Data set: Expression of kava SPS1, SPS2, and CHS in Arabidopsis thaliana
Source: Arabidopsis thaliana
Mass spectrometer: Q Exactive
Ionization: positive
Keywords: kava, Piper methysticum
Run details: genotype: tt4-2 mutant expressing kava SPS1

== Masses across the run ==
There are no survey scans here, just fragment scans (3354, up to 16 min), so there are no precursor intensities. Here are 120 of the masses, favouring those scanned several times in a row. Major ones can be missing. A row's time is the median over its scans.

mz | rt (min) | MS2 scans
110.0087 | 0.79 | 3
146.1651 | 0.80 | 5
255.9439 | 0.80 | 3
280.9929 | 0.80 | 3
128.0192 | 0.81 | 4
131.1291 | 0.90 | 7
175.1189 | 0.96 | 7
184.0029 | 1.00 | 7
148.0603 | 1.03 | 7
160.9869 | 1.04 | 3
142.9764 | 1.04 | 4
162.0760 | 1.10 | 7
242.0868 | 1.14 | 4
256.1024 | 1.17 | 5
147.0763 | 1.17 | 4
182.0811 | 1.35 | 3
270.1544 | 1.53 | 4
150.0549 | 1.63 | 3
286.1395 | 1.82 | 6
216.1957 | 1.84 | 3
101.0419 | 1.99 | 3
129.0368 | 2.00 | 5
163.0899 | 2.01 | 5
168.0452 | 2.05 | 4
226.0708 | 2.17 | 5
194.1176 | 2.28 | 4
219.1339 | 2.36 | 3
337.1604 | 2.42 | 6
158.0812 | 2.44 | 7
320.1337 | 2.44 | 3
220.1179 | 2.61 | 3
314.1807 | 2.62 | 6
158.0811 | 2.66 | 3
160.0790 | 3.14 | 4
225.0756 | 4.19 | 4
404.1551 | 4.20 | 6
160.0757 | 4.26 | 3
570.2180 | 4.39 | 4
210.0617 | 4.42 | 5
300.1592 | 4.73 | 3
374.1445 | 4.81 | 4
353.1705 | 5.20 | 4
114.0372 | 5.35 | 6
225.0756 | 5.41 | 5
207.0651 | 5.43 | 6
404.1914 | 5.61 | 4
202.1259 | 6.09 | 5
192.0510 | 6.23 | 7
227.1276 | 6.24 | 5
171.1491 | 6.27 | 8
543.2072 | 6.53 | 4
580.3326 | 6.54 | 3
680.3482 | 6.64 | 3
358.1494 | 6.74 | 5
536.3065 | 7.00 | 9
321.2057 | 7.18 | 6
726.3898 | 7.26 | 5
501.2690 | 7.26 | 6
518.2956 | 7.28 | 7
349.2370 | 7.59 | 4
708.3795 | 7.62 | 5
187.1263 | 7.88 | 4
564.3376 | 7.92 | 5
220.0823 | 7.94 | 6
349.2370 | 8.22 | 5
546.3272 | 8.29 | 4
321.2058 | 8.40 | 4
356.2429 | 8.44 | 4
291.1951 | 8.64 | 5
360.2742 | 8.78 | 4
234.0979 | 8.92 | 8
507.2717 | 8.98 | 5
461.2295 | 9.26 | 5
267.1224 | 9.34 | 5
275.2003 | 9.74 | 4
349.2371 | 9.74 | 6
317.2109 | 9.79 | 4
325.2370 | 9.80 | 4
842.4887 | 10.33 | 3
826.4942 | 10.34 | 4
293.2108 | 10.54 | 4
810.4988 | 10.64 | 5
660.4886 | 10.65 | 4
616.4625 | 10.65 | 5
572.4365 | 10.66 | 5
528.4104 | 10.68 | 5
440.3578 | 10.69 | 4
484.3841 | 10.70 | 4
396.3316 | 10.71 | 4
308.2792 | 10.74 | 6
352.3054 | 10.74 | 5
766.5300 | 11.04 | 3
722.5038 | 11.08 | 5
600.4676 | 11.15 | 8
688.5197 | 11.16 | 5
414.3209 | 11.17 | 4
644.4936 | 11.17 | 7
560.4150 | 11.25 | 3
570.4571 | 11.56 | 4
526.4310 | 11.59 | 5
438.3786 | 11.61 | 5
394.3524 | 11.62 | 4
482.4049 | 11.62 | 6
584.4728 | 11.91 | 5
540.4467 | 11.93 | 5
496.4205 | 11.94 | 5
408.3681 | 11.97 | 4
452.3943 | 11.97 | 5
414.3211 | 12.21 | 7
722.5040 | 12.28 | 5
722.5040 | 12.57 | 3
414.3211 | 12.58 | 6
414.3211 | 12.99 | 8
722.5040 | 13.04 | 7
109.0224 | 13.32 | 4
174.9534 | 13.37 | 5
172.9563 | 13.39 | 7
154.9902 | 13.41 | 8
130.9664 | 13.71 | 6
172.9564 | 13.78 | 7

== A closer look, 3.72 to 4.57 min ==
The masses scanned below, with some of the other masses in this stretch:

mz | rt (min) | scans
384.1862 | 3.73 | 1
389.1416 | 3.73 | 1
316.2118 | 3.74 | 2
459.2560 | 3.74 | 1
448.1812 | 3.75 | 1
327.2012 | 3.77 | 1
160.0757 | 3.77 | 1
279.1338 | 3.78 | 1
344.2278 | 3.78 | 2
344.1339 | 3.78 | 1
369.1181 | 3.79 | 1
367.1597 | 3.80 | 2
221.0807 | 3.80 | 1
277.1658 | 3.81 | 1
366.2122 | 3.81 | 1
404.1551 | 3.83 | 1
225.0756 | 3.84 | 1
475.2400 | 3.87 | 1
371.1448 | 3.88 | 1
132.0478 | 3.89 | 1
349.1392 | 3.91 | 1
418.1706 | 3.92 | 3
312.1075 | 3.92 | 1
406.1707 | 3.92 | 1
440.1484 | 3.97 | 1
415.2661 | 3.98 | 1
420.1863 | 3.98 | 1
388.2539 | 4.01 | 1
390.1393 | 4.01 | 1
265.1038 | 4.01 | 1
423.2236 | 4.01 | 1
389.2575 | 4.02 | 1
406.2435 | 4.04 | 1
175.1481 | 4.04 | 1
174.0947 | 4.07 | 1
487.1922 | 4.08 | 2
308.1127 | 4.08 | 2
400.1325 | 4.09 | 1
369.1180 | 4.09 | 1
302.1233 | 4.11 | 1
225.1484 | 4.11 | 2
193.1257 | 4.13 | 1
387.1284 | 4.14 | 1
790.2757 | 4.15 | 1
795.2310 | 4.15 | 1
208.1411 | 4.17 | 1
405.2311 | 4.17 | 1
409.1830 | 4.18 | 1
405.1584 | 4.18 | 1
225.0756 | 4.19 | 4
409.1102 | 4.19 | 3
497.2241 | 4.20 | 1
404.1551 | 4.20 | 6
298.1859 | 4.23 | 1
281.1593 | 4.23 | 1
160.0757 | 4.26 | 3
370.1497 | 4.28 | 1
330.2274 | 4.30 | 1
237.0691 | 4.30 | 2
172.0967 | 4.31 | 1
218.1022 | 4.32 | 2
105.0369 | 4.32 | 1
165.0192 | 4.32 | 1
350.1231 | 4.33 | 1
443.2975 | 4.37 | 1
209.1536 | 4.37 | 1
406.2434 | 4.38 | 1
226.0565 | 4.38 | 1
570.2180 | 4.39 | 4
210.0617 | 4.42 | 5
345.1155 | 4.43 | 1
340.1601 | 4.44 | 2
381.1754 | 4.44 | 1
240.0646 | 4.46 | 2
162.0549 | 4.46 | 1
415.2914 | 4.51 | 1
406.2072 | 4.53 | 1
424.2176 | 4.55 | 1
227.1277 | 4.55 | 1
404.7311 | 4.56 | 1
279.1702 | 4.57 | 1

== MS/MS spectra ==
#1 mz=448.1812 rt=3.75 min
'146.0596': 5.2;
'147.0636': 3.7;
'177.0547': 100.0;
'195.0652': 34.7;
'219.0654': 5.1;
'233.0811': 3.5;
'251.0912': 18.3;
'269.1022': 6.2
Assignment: [M+NH4]+ of C19H26O11; a weak lead is COc1cc(C=CC(=O)OCC(CO)OC2OC(CO)C(O)C(O)C2O)ccc1O or something close to it.
Peaks:
- 177.0547 C10H9O3+
- 195.0652 C10H11O4+
- 219.0654 C12H11O4+
- 251.0912 C13H15O5+
- 269.1022 C13H17O6+

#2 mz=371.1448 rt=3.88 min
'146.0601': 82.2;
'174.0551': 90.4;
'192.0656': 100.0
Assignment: Ion C16H23N2O8+, likely [M+NH4]+ of C16H19NO8; structure open.
Candidates for C16H19NO8 [M+NH4]+, with the chance of each:
- 2-oxindole-3-acetyl-glucose, O=C(CC1C(=O)Nc2ccccc21)OC1OC(CO)C(O)C(O)C1O (35%)
- O=C(O)Cc1cn(OC2OC(CO)C(O)C(O)C2O)c2ccccc12 (3%)
- O=C(O)CC1C(=O)N(C2OC(CO)C(O)C(O)C2O)c2ccccc21 (3%)
- none of these (59%)
Peaks:
- 146.0601 C9H8NO+
- 174.0551 C10H8NO2+
- 192.0656 C10H10NO3+

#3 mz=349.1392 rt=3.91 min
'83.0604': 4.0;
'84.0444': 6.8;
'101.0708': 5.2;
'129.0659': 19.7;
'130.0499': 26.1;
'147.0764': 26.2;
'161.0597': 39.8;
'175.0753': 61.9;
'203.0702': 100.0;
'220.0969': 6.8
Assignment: Composition C17H21N2O6+; not identified further. Class: Carboxylic acids and derivatives.
Peaks:
- 83.0604 C4H7N2+
- 84.0444 C4H6NO+
- 101.0708 C4H9N2O+
- 129.0659 C5H9N2O2+
- 130.0499 C5H8NO3+
- 147.0764 C5H11N2O3+
- 161.0597 C10H9O2+
- 175.0753 C11H11O2+
- 203.0702 C12H11O3+
- 220.0969 C12H14NO3+

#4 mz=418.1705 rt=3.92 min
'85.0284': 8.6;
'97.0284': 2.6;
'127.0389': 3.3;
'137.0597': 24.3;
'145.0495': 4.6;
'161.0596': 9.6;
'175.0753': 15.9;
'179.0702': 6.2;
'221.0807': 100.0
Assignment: Ion C18H28NO10+, likely [M+NH4]+ of C18H24O10; structure open.
Peaks:
- 85.0284 C4H5O2+
- 137.0597 C8H9O2+
- 145.0495 C6H9O4+
- 161.0596 C10H9O2+
- 175.0753 C11H11O2+
- 179.0702 C10H11O3+
- 221.0807 C12H13O4+

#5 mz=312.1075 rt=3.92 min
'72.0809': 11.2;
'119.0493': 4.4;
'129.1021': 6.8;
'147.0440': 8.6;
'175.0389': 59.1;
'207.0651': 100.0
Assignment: Ion C14H18NO7+, likely [M+H]+ of C14H17NO7; structure open.
Candidates for C14H17NO7 [M+H]+, with the chance of each:
- COc1cc(C=CC(=O)NC(CO)C(=O)O)cc(OC)c1O (in silico) (15%)
- COc1cc(C=CC(=O)OCC(N)C(=O)O)cc(OC)c1O (in silico) (4%)
- none of these (81%)
Peaks:
- 72.0809 C4H10N+
- 119.0493 C8H7O+
- 147.0440 C9H7O2+
- 175.0389 C10H7O3+
- 207.0651 C11H11O4+

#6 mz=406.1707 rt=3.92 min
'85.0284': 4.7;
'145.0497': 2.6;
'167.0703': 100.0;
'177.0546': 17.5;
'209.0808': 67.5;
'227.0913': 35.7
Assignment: Ion C17H28NO10+, likely [M+NH4]+ of C17H24O10; structure open.
Candidates for C17H24O10 [M+NH4]+, with the chance of each:
- COc1cc(CCC(=O)O)cc(OC)c1OC1OC(CO)C(O)C(O)C1O (in silico) (16%)
- COc1cc(CCC(=O)OC2OC(CO)C(O)C(O)C2O)cc(OC)c1O (in silico) (3%)
- none of these (81%)
Peaks:
- 85.0284 C4H5O2+
- 167.0703 C9H11O3+
- 177.0546 C10H9O3+
- 209.0808 C11H13O4+
- 227.0913 C11H15O5+

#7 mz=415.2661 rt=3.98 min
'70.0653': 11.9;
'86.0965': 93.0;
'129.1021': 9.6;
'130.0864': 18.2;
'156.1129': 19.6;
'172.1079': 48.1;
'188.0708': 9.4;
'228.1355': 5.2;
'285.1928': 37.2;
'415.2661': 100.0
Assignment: Ion C18H35N6O5+, likely [M+H]+ of C18H34N6O5; structure open. Class: Polypeptides.
Peaks:
- 70.0653 C4H8N+
- 86.0965 C5H12N+
- 129.1021 C6H13N2O+
- 130.0864 C6H12NO2+
- 156.1129 C7H14N3O+
- 172.1079 C7H14N3O2+
- 188.0708 C11H10NO2+
- 285.1928 C13H25N4O3+
- 415.2661 C18H35N6O5+ (precursor)

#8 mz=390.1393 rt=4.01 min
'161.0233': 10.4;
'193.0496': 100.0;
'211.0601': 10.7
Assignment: Ion C16H24NO10+, likely [M+NH4]+ of C16H20O10; structure open.
Peaks:
- 161.0233 C9H5O3+
- 193.0496 C10H9O4+
- 211.0601 C10H11O5+

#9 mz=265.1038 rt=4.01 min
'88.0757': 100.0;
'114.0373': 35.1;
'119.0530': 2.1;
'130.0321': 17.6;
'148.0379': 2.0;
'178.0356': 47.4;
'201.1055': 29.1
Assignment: Ion C10H21N2O2S2+, likely [M+H]+ of C10H20N2O2S2; structure open.
Candidates for C10H20N2O2S2 [M+H]+, with the chance of each:
- N-(4-methylsulfinylbutyl)morpholine-4-carbothioamide, CS(=O)CCCCNC(=S)N1CCOCC1 (19%)
- none of these (81%)
Peaks:
- 88.0757 C4H10NO+
- 114.0373 C5H8NS+
- 130.0321 C5H8NOS+
- 178.0356 C6H12NOS2+ (loss of C4H9NO)
- 201.1055 C9H17N2OS+ (loss of CH4OS)

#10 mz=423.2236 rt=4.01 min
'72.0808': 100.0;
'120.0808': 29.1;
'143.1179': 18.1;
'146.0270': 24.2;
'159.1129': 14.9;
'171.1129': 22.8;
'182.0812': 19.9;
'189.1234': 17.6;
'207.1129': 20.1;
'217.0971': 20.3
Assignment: Ion C20H31N4O6+, likely [M+H]+ of C20H30N4O6; structure open.
Peaks:
- 72.0808 C4H10N+
- 120.0808 C8H10N+
- 143.1179 C7H15N2O+
- 159.1129 C7H15N2O2+
- 171.1129 C8H15N2O2+
- 182.0812 C9H12NO3+
- 189.1234 C8H17N2O3+
- 207.1129 C11H15N2O2+
- 217.0971 C12H13N2O2+

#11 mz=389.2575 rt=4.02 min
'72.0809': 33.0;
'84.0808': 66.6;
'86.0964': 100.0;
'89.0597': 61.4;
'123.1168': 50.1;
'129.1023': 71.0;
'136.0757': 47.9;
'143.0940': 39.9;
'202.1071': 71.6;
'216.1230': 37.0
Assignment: Composition C16H38NO9+; not identified further. The selected precursor is its M+1 isotope peak.

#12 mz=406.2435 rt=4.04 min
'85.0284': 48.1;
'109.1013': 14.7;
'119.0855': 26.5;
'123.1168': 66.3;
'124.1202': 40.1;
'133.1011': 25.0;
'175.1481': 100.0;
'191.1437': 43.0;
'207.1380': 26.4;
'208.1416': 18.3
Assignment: Ion C19H36NO8+, likely [M+NH4]+ of C19H32O8; structure open.
Peaks:
- 85.0284 C4H5O2+
- 109.1013 C8H13+
- 119.0855 C9H11+
- 123.1168 C9H15+
- 133.1011 C10H13+
- 175.1481 C13H19+
- 191.1437 C13H19O+
- 207.1380 C13H19O2+

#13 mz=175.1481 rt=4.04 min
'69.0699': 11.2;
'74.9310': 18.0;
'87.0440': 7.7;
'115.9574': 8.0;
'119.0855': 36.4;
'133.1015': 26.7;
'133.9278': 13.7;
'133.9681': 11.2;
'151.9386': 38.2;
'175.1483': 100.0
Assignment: Tentative composition C13H19+.

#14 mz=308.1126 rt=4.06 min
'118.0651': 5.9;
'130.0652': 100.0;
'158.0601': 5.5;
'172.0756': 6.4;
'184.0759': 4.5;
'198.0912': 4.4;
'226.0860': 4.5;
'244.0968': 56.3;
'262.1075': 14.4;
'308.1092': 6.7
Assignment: Composition C15H18NO6+; not identified further.
Peaks:
- 118.0651 C8H8N+
- 130.0652 C9H8N+
- 158.0601 C10H8NO+
- 172.0756 C11H10NO+
- 184.0759 C12H10NO+
- 198.0912 C13H12NO+
- 226.0860 C14H12NO2+
- 244.0968 C14H14NO3+ (loss of CH2O2 + H2O)
- 262.1075 C14H16NO4+ (loss of CH2O2)

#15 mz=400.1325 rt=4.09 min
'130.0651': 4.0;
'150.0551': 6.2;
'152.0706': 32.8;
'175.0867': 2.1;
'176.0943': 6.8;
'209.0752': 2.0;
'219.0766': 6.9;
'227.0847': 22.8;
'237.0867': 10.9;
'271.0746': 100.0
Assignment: Formula only (level 4): C20H21N3O4S, [M+H]+.
Peaks:
- 130.0651 C9H8N+
- 150.0551 C8H8NO2+
- 152.0706 C8H10NO2+
- 219.0766 C11H11N2O3+
- 237.0867 C11H13N2O4+

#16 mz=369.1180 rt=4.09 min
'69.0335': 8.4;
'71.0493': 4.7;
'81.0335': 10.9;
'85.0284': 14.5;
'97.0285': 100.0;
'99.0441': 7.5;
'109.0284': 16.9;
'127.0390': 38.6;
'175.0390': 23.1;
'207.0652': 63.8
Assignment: Composition C17H21O9+; not identified further.
Peaks:
- 69.0335 C4H5O+
- 71.0493 C4H7O+
- 81.0335 C5H5O+
- 85.0284 C4H5O2+
- 97.0285 C5H5O2+
- 99.0441 C5H7O2+
- 109.0284 C6H5O2+
- 127.0390 C6H7O3+
- 175.0390 C10H7O3+
- 207.0652 C11H11O4+

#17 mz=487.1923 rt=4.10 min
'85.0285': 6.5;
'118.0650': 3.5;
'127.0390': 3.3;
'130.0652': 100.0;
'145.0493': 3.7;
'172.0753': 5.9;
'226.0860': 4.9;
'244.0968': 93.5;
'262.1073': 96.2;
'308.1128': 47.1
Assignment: Composition C21H31N2O11+; not identified further.
Peaks:
- 85.0285 C4H5O2+
- 130.0652 C9H8N+
- 172.0753 C11H10NO+
- 226.0860 C14H12NO2+
- 244.0968 C14H14NO3+
- 262.1073 C14H16NO4+
- 308.1128 C15H18NO6+

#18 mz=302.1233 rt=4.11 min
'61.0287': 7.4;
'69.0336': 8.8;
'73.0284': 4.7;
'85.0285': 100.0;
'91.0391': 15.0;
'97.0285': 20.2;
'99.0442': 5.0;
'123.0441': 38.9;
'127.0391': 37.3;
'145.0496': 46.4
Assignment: Composition C13H20NO7+; not identified further. Class: Organooxygen compounds.
Peaks:
- 61.0287 C2H5O2+
- 69.0336 C4H5O+
- 73.0284 C3H5O2+
- 85.0285 C4H5O2+
- 91.0391 C3H7O3+
- 97.0285 C5H5O2+
- 99.0442 C5H7O2+
- 123.0441 C7H7O2+
- 127.0391 C6H7O3+
- 145.0496 C6H9O4+

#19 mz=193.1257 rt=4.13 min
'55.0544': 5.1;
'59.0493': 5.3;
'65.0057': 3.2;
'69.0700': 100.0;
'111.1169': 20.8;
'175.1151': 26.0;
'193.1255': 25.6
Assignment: Ion C9H21O2S+, likely [M+H]+ of C9H20O2S; structure open.
Candidates for C9H20O2S [M+H]+, with the chance of each:
- C[S+]([O-])CCCCCCCCO (in silico) (9%)
- CCCCCC(O)CC[S+](C)[O-] (in silico) (4%)
- none of these (87%)
Peaks:
- 55.0544 C4H7+
- 59.0493 C3H7O+
- 69.0700 C5H9+
- 111.1169 C8H15+
- 175.1151 C9H19OS+ (loss of H2O)
- 193.1255 C9H21O2S+ (precursor)

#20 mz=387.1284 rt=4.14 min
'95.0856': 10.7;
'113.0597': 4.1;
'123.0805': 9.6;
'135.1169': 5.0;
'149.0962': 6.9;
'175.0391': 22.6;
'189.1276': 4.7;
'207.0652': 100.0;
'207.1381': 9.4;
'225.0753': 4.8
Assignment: Ion C17H23O10+, likely [M+H]+ of C17H22O10; structure open. Class: Cinnamic acids and derivatives.
Candidates for C17H22O10 [M+H]+, with the chance of each:
- COc1cc(C=CC(=O)OCC2OC(O)C(O)C(O)C2O)cc(OC)c1O (5%)
- Sinapoylhexoside, COc1cc(C=CC(=O)OC2OC(CO)C(O)C(O)C2O)cc(OC)c1O (5%)
- COc1cc(C=CC(=O)OCC(O)C(O)C(O)C(O)C=O)cc(OC)c1O (4%)
- none of these (86%)
Peaks:
- 95.0856 C7H11+
- 113.0597 C6H9O2+
- 123.0805 C8H11O+
- 135.1169 C10H15+
- 149.0962 C10H13O+
- 175.0391 C10H7O3+
- 189.1276 C13H17O+
- 207.0652 C11H11O4+
- 207.1381 C13H19O2+
- 225.0753 C11H13O5+

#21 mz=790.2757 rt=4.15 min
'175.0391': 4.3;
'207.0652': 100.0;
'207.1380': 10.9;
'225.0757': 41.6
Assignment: Comes out with scan 20, and together they fit one molecule, C17H22O10, as [M+H]+ there and [2M+NH4]+ here. That would make the ion C34H48NO20+.
Peaks:
- 175.0391 C10H7O3+
- 207.0652 C11H11O4+
- 207.1380 C13H19O2+
- 225.0757 C11H13O5+

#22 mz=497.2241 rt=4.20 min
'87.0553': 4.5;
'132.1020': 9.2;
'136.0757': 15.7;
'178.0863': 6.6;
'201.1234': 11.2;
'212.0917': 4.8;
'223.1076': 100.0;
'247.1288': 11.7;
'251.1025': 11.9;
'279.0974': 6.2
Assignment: Ion C22H33N4O9+, likely [M+H]+ of C22H32N4O9; structure open.
Peaks:
- 87.0553 C3H7N2O+
- 132.1020 C6H14NO2+
- 136.0757 C8H10NO+
- 178.0863 C10H12NO2+
- 201.1234 C9H17N2O3+
- 212.0917 C10H14NO4+
- 223.1076 C11H15N2O3+
- 247.1288 C10H19N2O5+
- 251.1025 C12H15N2O4+
- 279.0974 C13H15N2O5+

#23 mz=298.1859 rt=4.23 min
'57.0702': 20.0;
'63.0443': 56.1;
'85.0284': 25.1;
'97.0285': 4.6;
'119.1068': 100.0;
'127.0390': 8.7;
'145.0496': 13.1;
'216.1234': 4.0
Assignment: Ion C12H28NO7+, likely [M+NH4]+ of C12H24O7; structure open.
Candidates for C12H24O7 [M+NH4]+, with the chance of each:
- 2-(2-butoxyethoxy)-6-(hydroxymethyl)oxane-3,4,5-triol, CCCCOCCOC1OC(CO)C(O)C(O)C1O (in silico) (20%)
- none of these (80%)
Peaks:
- 57.0702 C4H9+
- 63.0443 C2H7O2+
- 85.0284 C4H5O2+
- 97.0285 C5H5O2+
- 119.1068 C6H15O2+
- 127.0390 C6H7O3+
- 145.0496 C6H9O4+
- 216.1234 C10H18NO4+

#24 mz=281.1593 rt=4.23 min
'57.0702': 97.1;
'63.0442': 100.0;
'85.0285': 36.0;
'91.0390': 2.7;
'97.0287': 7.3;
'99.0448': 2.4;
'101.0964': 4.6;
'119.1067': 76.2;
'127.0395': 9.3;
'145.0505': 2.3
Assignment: Comes out with scan 23, and together they fit one molecule, C12H24O7, as [M+NH4]+ there and [M+H]+ here. The ion is then C12H25O7+.
Candidates for C12H24O7 [M+H]+, with the chance of each:
- 2-(2-butoxyethoxy)-6-(hydroxymethyl)oxane-3,4,5-triol, CCCCOCCOC1OC(CO)C(O)C(O)C1O (in silico) (22%)
- none of these (78%)
Peaks:
- 57.0702 C4H9+
- 63.0442 C2H7O2+
- 85.0285 C4H5O2+
- 97.0287 C5H5O2+
- 101.0964 C6H13O+
- 119.1067 C6H15O2+
- 127.0395 C6H7O3+

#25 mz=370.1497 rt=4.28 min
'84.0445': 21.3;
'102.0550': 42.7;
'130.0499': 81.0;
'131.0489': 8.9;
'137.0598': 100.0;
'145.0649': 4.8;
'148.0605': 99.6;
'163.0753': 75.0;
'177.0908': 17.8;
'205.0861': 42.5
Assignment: Composition C17H24NO8+; not identified further.
Peaks:
- 84.0445 C4H6NO+
- 102.0550 C4H8NO2+
- 130.0499 C5H8NO3+
- 131.0489 C9H7O+
- 137.0598 C8H9O2+
- 145.0649 C10H9O+
- 148.0605 C5H10NO4+
- 163.0753 C10H11O2+
- 177.0908 C11H13O2+
- 205.0861 C12H13O3+

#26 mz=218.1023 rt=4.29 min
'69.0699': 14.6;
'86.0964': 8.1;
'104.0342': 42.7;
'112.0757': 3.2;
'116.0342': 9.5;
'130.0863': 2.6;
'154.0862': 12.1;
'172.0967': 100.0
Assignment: Ion C9H16NO5+, likely [M+H]+ of C9H15NO5; structure open.
Candidates for C9H15NO5 [M+H]+, with the chance of each:
- 2-[(2-carboxyacetyl)amino]-3-methylpentanoic acid, CCC(C)C(NC(=O)CC(=O)O)C(=O)O (in silico) (19%)
- none of these (81%)
Peaks:
- 69.0699 C5H9+
- 86.0964 C5H12N+
- 104.0342 C3H6NO3+
- 116.0342 C4H6NO3+
- 154.0862 C8H12NO2+ (loss of CH2O2 + H2O)
- 172.0967 C8H14NO3+ (loss of CH2O2)

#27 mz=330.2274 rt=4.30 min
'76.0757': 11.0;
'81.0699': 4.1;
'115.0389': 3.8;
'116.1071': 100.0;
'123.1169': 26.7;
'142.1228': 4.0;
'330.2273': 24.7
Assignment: Ion C17H32NO5+, likely [M+H]+ of C17H31NO5; structure open.
Candidates for C17H31NO5 [M+H]+, with the chance of each:
- COCCN1C(C)(C)CC(OC(=O)CCCC(=O)O)CC1(C)C (in silico) (9%)
- COCCN1C(C)(C)CC(OC(=O)CCC(=O)OC)CC1(C)C (in silico) (6%)
- none of these (85%)
Peaks:
- 76.0757 C3H10NO+
- 81.0699 C6H9+
- 116.1071 C6H14NO+
- 123.1169 C9H15+
- 330.2273 C17H32NO5+ (precursor)

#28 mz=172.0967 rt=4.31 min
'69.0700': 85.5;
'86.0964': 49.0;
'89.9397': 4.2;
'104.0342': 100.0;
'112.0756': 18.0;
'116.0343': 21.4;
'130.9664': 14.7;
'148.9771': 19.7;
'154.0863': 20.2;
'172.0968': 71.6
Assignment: Composition C8H14NO3+; not identified further. May be an in-source fragment.
Peaks:
- 69.0700 C5H9+
- 86.0964 C5H12N+ (loss of C3H2O3)
- 104.0342 C3H6NO3+ (loss of C5H8)
- 112.0756 C6H10NO+ (loss of C2H4O2)
- 116.0343 C4H6NO3+ (loss of C4H8)
- 154.0863 C8H12NO2+ (loss of H2O)
- 172.0968 C8H14NO3+ (precursor)

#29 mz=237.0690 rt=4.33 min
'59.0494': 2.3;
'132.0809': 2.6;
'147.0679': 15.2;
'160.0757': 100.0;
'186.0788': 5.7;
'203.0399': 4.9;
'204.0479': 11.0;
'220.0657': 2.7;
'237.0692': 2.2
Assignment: Ion C11H13N2O2S+, likely [M+H]+ of C11H12N2O2S; structure open.
Peaks:
- 147.0679 C9H9NO+•
- 160.0757 C10H10NO+ (loss of CH3NOS)
- 237.0692 C11H13N2O2S+ (precursor)

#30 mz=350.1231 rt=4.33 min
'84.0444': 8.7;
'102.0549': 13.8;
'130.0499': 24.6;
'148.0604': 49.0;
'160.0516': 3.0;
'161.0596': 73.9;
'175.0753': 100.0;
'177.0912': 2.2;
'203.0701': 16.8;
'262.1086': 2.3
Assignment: Ion C17H20NO7+, likely [M+H]+ of C17H19NO7; structure open. Class: Carboxylic acids and derivatives.
Peaks:
- 84.0444 C4H6NO+
- 102.0549 C4H8NO2+
- 130.0499 C5H8NO3+
- 148.0604 C5H10NO4+
- 161.0596 C10H9O2+
- 175.0753 C11H11O2+
- 203.0701 C12H11O3+

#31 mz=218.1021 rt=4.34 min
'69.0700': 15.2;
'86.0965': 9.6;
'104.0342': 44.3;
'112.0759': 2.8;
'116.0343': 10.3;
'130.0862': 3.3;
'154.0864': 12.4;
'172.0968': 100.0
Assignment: Ion C9H16NO5+, likely [M+H]+ of C9H15NO5; structure open.
Candidates for C9H15NO5 [M+H]+, with the chance of each:
- 2-[(2-carboxyacetyl)amino]-3-methylpentanoic acid, CCC(C)C(NC(=O)CC(=O)O)C(=O)O (in silico) (19%)
- none of these (81%)
Peaks:
- 69.0700 C5H9+
- 86.0965 C5H12N+
- 104.0342 C3H6NO3+
- 116.0343 C4H6NO3+
- 154.0864 C8H12NO2+ (loss of CH2O2 + H2O)
- 172.0968 C8H14NO3+ (loss of CH2O2)

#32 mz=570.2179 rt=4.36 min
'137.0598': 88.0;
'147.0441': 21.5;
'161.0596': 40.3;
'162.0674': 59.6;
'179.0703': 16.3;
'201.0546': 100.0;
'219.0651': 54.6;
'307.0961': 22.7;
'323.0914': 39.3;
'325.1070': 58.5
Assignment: Ion C26H36NO13+, likely [M+NH4]+ of C26H32O13; structure open.
Candidates for C26H32O13 [M+NH4]+, with the chance of each:
- COc1cc(C=CC(=O)O)ccc1OC(CO)C(O)c1ccc(OC2OC(CO)C(O)C(O)C2O)c(OC)c1 (8%)
- COc1cc(C(OC2OC(CO)C(O)C(O)C2O)C(CO)Oc2ccc(C=CC(=O)O)cc2OC)ccc1O (in silico) (5%)
- none of these (87%)
Peaks:
- 137.0598 C8H9O2+
- 147.0441 C9H7O2+
- 161.0596 C10H9O2+
- 162.0674 C10H10O2+•
- 179.0703 C10H11O3+
- 201.0546 C12H9O3+
- 219.0651 C12H11O4+
- 307.0961 C19H15O4+

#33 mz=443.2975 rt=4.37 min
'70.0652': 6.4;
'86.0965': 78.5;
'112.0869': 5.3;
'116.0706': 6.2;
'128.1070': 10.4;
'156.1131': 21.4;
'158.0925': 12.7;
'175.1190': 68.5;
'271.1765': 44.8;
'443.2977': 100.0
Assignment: Ion C20H39N6O5+, likely [M+H]+ of C20H38N6O5; structure open.
Peaks:
- 70.0652 C4H8N+
- 86.0965 C5H12N+
- 112.0869 C5H10N3+
- 116.0706 C5H10NO2+
- 128.1070 C7H14NO+
- 156.1131 C7H14N3O+
- 158.0925 C6H12N3O2+
- 175.1190 C6H15N4O2+
- 271.1765 C12H23N4O3+
- 443.2977 C20H39N6O5+ (precursor)

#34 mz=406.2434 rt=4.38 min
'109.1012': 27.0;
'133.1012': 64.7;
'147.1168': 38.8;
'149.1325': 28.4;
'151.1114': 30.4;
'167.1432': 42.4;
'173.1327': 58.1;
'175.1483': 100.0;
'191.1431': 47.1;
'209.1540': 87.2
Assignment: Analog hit: a known compound | CC(O)C=CC1C(C)C(OC2OC(CO)C(O)C(O)C2O)C(O)CC1(C)C | [M+NH4]+ | delta -2.0157 | -H2. Formula C19H32O8, [M+NH4]+. The link is tentative.
Peaks:
- 109.1012 C8H13+
- 133.1012 C10H13+
- 147.1168 C11H15+
- 149.1325 C11H17+
- 151.1114 C10H15O+
- 167.1432 C11H19O+
- 173.1327 C13H17+
- 175.1483 C13H19+
- 191.1431 C13H19O+
- 209.1540 C13H21O2+

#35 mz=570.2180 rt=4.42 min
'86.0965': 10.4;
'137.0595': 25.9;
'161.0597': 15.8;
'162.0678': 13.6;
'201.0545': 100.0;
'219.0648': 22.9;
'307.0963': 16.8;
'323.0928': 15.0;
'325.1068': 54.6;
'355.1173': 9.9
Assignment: Ion C26H36NO13+, likely [M+NH4]+ of C26H32O13; structure open.
Candidates for C26H32O13 [M+NH4]+, with the chance of each:
- COc1cc(C=CC(=O)O)ccc1OC(CO)C(O)c1ccc(OC2OC(CO)C(O)C(O)C2O)c(OC)c1 (8%)
- COc1cc(C(OC2OC(CO)C(O)C(O)C2O)C(CO)Oc2ccc(C=CC(=O)O)cc2OC)ccc1O (in silico) (5%)
- none of these (87%)
Peaks:
- 137.0595 C8H9O2+
- 161.0597 C10H9O2+
- 162.0678 C10H10O2+•
- 201.0545 C12H9O3+
- 219.0648 C12H11O4+
- 307.0963 C19H15O4+

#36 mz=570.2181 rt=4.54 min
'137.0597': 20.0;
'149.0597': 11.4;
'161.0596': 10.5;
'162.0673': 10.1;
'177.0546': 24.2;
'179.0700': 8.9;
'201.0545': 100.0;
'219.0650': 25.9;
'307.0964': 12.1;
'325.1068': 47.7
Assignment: Ion C26H36NO13+, likely [M+NH4]+ of C26H32O13; structure open.
Candidates for C26H32O13 [M+NH4]+, with the chance of each:
- COc1cc(C=CC(=O)O)ccc1OC(CO)C(O)c1ccc(OC2OC(CO)C(O)C(O)C2O)c(OC)c1 (8%)
- COc1cc(C(OC2OC(CO)C(O)C(O)C2O)C(CO)Oc2ccc(C=CC(=O)O)cc2OC)ccc1O (in silico) (5%)
- none of these (87%)
Peaks:
- 137.0597 C8H9O2+
- 149.0597 C9H9O2+
- 161.0596 C10H9O2+
- 162.0673 C10H10O2+•
- 177.0546 C10H9O3+
- 179.0700 C10H11O3+
- 201.0545 C12H9O3+
- 219.0650 C12H11O4+
- 307.0964 C19H15O4+

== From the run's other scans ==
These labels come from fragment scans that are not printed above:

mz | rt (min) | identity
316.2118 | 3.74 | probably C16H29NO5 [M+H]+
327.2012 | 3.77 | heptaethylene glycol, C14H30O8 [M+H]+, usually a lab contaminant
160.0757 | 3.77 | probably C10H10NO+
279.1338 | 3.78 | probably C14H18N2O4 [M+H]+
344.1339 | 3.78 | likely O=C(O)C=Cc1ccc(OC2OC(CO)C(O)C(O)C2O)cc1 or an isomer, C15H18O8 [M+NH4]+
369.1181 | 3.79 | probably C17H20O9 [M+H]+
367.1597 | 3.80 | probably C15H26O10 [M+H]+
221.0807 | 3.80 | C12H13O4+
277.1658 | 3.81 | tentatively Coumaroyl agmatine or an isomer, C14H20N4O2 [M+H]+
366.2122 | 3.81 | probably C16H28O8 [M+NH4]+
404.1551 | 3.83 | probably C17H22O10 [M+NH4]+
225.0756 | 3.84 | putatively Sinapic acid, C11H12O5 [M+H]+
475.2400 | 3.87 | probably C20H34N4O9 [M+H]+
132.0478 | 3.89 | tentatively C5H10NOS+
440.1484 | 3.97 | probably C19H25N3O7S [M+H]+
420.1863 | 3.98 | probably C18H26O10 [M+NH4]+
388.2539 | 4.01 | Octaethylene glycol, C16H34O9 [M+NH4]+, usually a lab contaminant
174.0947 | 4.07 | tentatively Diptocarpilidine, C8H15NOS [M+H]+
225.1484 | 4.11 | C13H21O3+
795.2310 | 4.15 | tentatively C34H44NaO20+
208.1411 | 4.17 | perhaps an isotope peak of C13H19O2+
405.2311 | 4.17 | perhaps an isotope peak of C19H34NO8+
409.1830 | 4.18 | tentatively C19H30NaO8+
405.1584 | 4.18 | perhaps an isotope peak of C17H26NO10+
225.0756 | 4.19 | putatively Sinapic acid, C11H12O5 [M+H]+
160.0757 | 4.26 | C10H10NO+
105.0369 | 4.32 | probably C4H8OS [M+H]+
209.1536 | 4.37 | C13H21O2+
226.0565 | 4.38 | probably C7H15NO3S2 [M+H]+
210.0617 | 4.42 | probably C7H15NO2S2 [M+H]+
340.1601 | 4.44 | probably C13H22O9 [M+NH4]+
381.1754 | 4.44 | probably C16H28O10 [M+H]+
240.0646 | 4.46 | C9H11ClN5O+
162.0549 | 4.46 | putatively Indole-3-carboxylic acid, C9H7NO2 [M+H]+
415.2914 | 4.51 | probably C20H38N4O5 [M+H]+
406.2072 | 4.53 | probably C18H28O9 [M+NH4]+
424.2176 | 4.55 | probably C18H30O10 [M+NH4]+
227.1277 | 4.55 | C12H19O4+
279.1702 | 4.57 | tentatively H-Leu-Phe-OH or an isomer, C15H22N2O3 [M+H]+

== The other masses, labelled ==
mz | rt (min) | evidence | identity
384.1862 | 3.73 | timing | probably [M+NH4]+ of the molecule that gives 367.1597 (C15H26O10)
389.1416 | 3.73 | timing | probably [M+Na]+ of the molecule that gives 367.1597 (C15H26O10)
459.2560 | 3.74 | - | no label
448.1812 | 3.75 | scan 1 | tentatively COc1cc(C=CC(=O)OCC(CO)OC2OC(CO)C(O)C(O)C2O)ccc1O or an isomer, C19H26O11 [M+NH4]+
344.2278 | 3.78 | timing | probably [M+NH4]+ of the molecule that gives 327.2012 (heptaethylene glycol), usually a lab contaminant
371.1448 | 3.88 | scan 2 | probably C16H19NO8 [M+NH4]+
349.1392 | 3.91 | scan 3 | C17H21N2O6+
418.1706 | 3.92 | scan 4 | probably C18H24O10 [M+NH4]+
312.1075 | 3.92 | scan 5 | probably C14H17NO7 [M+H]+
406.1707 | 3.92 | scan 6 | probably C17H24O10 [M+NH4]+
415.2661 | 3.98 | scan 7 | probably C18H34N6O5 [M+H]+
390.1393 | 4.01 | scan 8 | probably C16H20O10 [M+NH4]+
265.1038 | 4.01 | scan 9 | probably C10H20N2O2S2 [M+H]+
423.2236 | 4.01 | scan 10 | probably C20H30N4O6 [M+H]+
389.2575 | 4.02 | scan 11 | perhaps an isotope peak of C16H38NO9+
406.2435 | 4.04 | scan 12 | probably C19H32O8 [M+NH4]+
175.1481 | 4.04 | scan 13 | tentatively C13H19+
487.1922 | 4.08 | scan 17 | C21H31N2O11+
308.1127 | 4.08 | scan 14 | C15H18NO6+
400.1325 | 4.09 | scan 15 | probably C20H21N3O4S [M+H]+
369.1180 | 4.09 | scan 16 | C17H21O9+
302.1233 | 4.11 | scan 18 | C13H20NO7+
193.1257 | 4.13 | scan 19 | probably C9H20O2S [M+H]+
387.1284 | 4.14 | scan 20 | probably C17H22O10 [M+H]+
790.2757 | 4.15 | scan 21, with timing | probably [2M+NH4]+ of the molecule that gives 387.1284 (C17H22O10)
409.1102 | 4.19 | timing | probably [M+Na]+ of the molecule that gives 387.1284 (C17H22O10)
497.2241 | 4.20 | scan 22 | probably C22H32N4O9 [M+H]+
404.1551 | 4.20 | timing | probably [M+NH4]+ of the molecule that gives 387.1284 (C17H22O10)
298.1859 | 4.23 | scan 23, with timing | probably [M+NH4]+ of the molecule that gives 281.1593 (C12H24O7)
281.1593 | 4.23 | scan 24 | probably C12H24O7 [M+H]+
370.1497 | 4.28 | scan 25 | C17H24NO8+
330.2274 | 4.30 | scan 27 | probably C17H31NO5 [M+H]+
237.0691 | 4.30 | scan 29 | probably C11H12N2O2S [M+H]+
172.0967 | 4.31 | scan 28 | C8H14NO3+
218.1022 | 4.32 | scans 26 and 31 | probably C9H15NO5 [M+H]+
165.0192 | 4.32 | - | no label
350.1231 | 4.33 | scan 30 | probably C17H19NO7 [M+H]+
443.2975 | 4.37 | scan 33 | probably C20H38N6O5 [M+H]+
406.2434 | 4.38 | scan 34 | probably C19H32O8 [M+NH4]+
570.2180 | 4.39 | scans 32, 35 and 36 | probably C26H32O13 [M+NH4]+
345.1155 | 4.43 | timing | probably [M+Na]+ of the molecule that gives 340.1601 (C13H22O9)
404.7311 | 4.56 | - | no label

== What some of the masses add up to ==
- At 3.77 min, 2 masses probably come from one molecule, heptaethylene glycol (C14H30O8), usually a lab contaminant: 327.2012 [M+H]+ and 344.2278 [M+NH4]+.
- At 3.80 min, 3 masses probably come from one molecule, C15H26O10: 367.1597 [M+H]+, 389.1416 [M+Na]+ and 384.1862 [M+NH4]+.
- At 4.14 min, 4 masses probably come from one molecule, C17H22O10: 387.1284 [M+H]+, 409.1102 [M+Na]+, 404.1551 [M+NH4]+ and 790.2757 [2M+NH4]+.
- At 4.23 min, 2 masses probably come from one molecule, C12H24O7: 281.1593 [M+H]+ and 298.1859 [M+NH4]+.
- At 4.44 min, 2 masses probably come from one molecule, C13H22O9: 340.1601 [M+NH4]+ and 345.1155 [M+Na]+.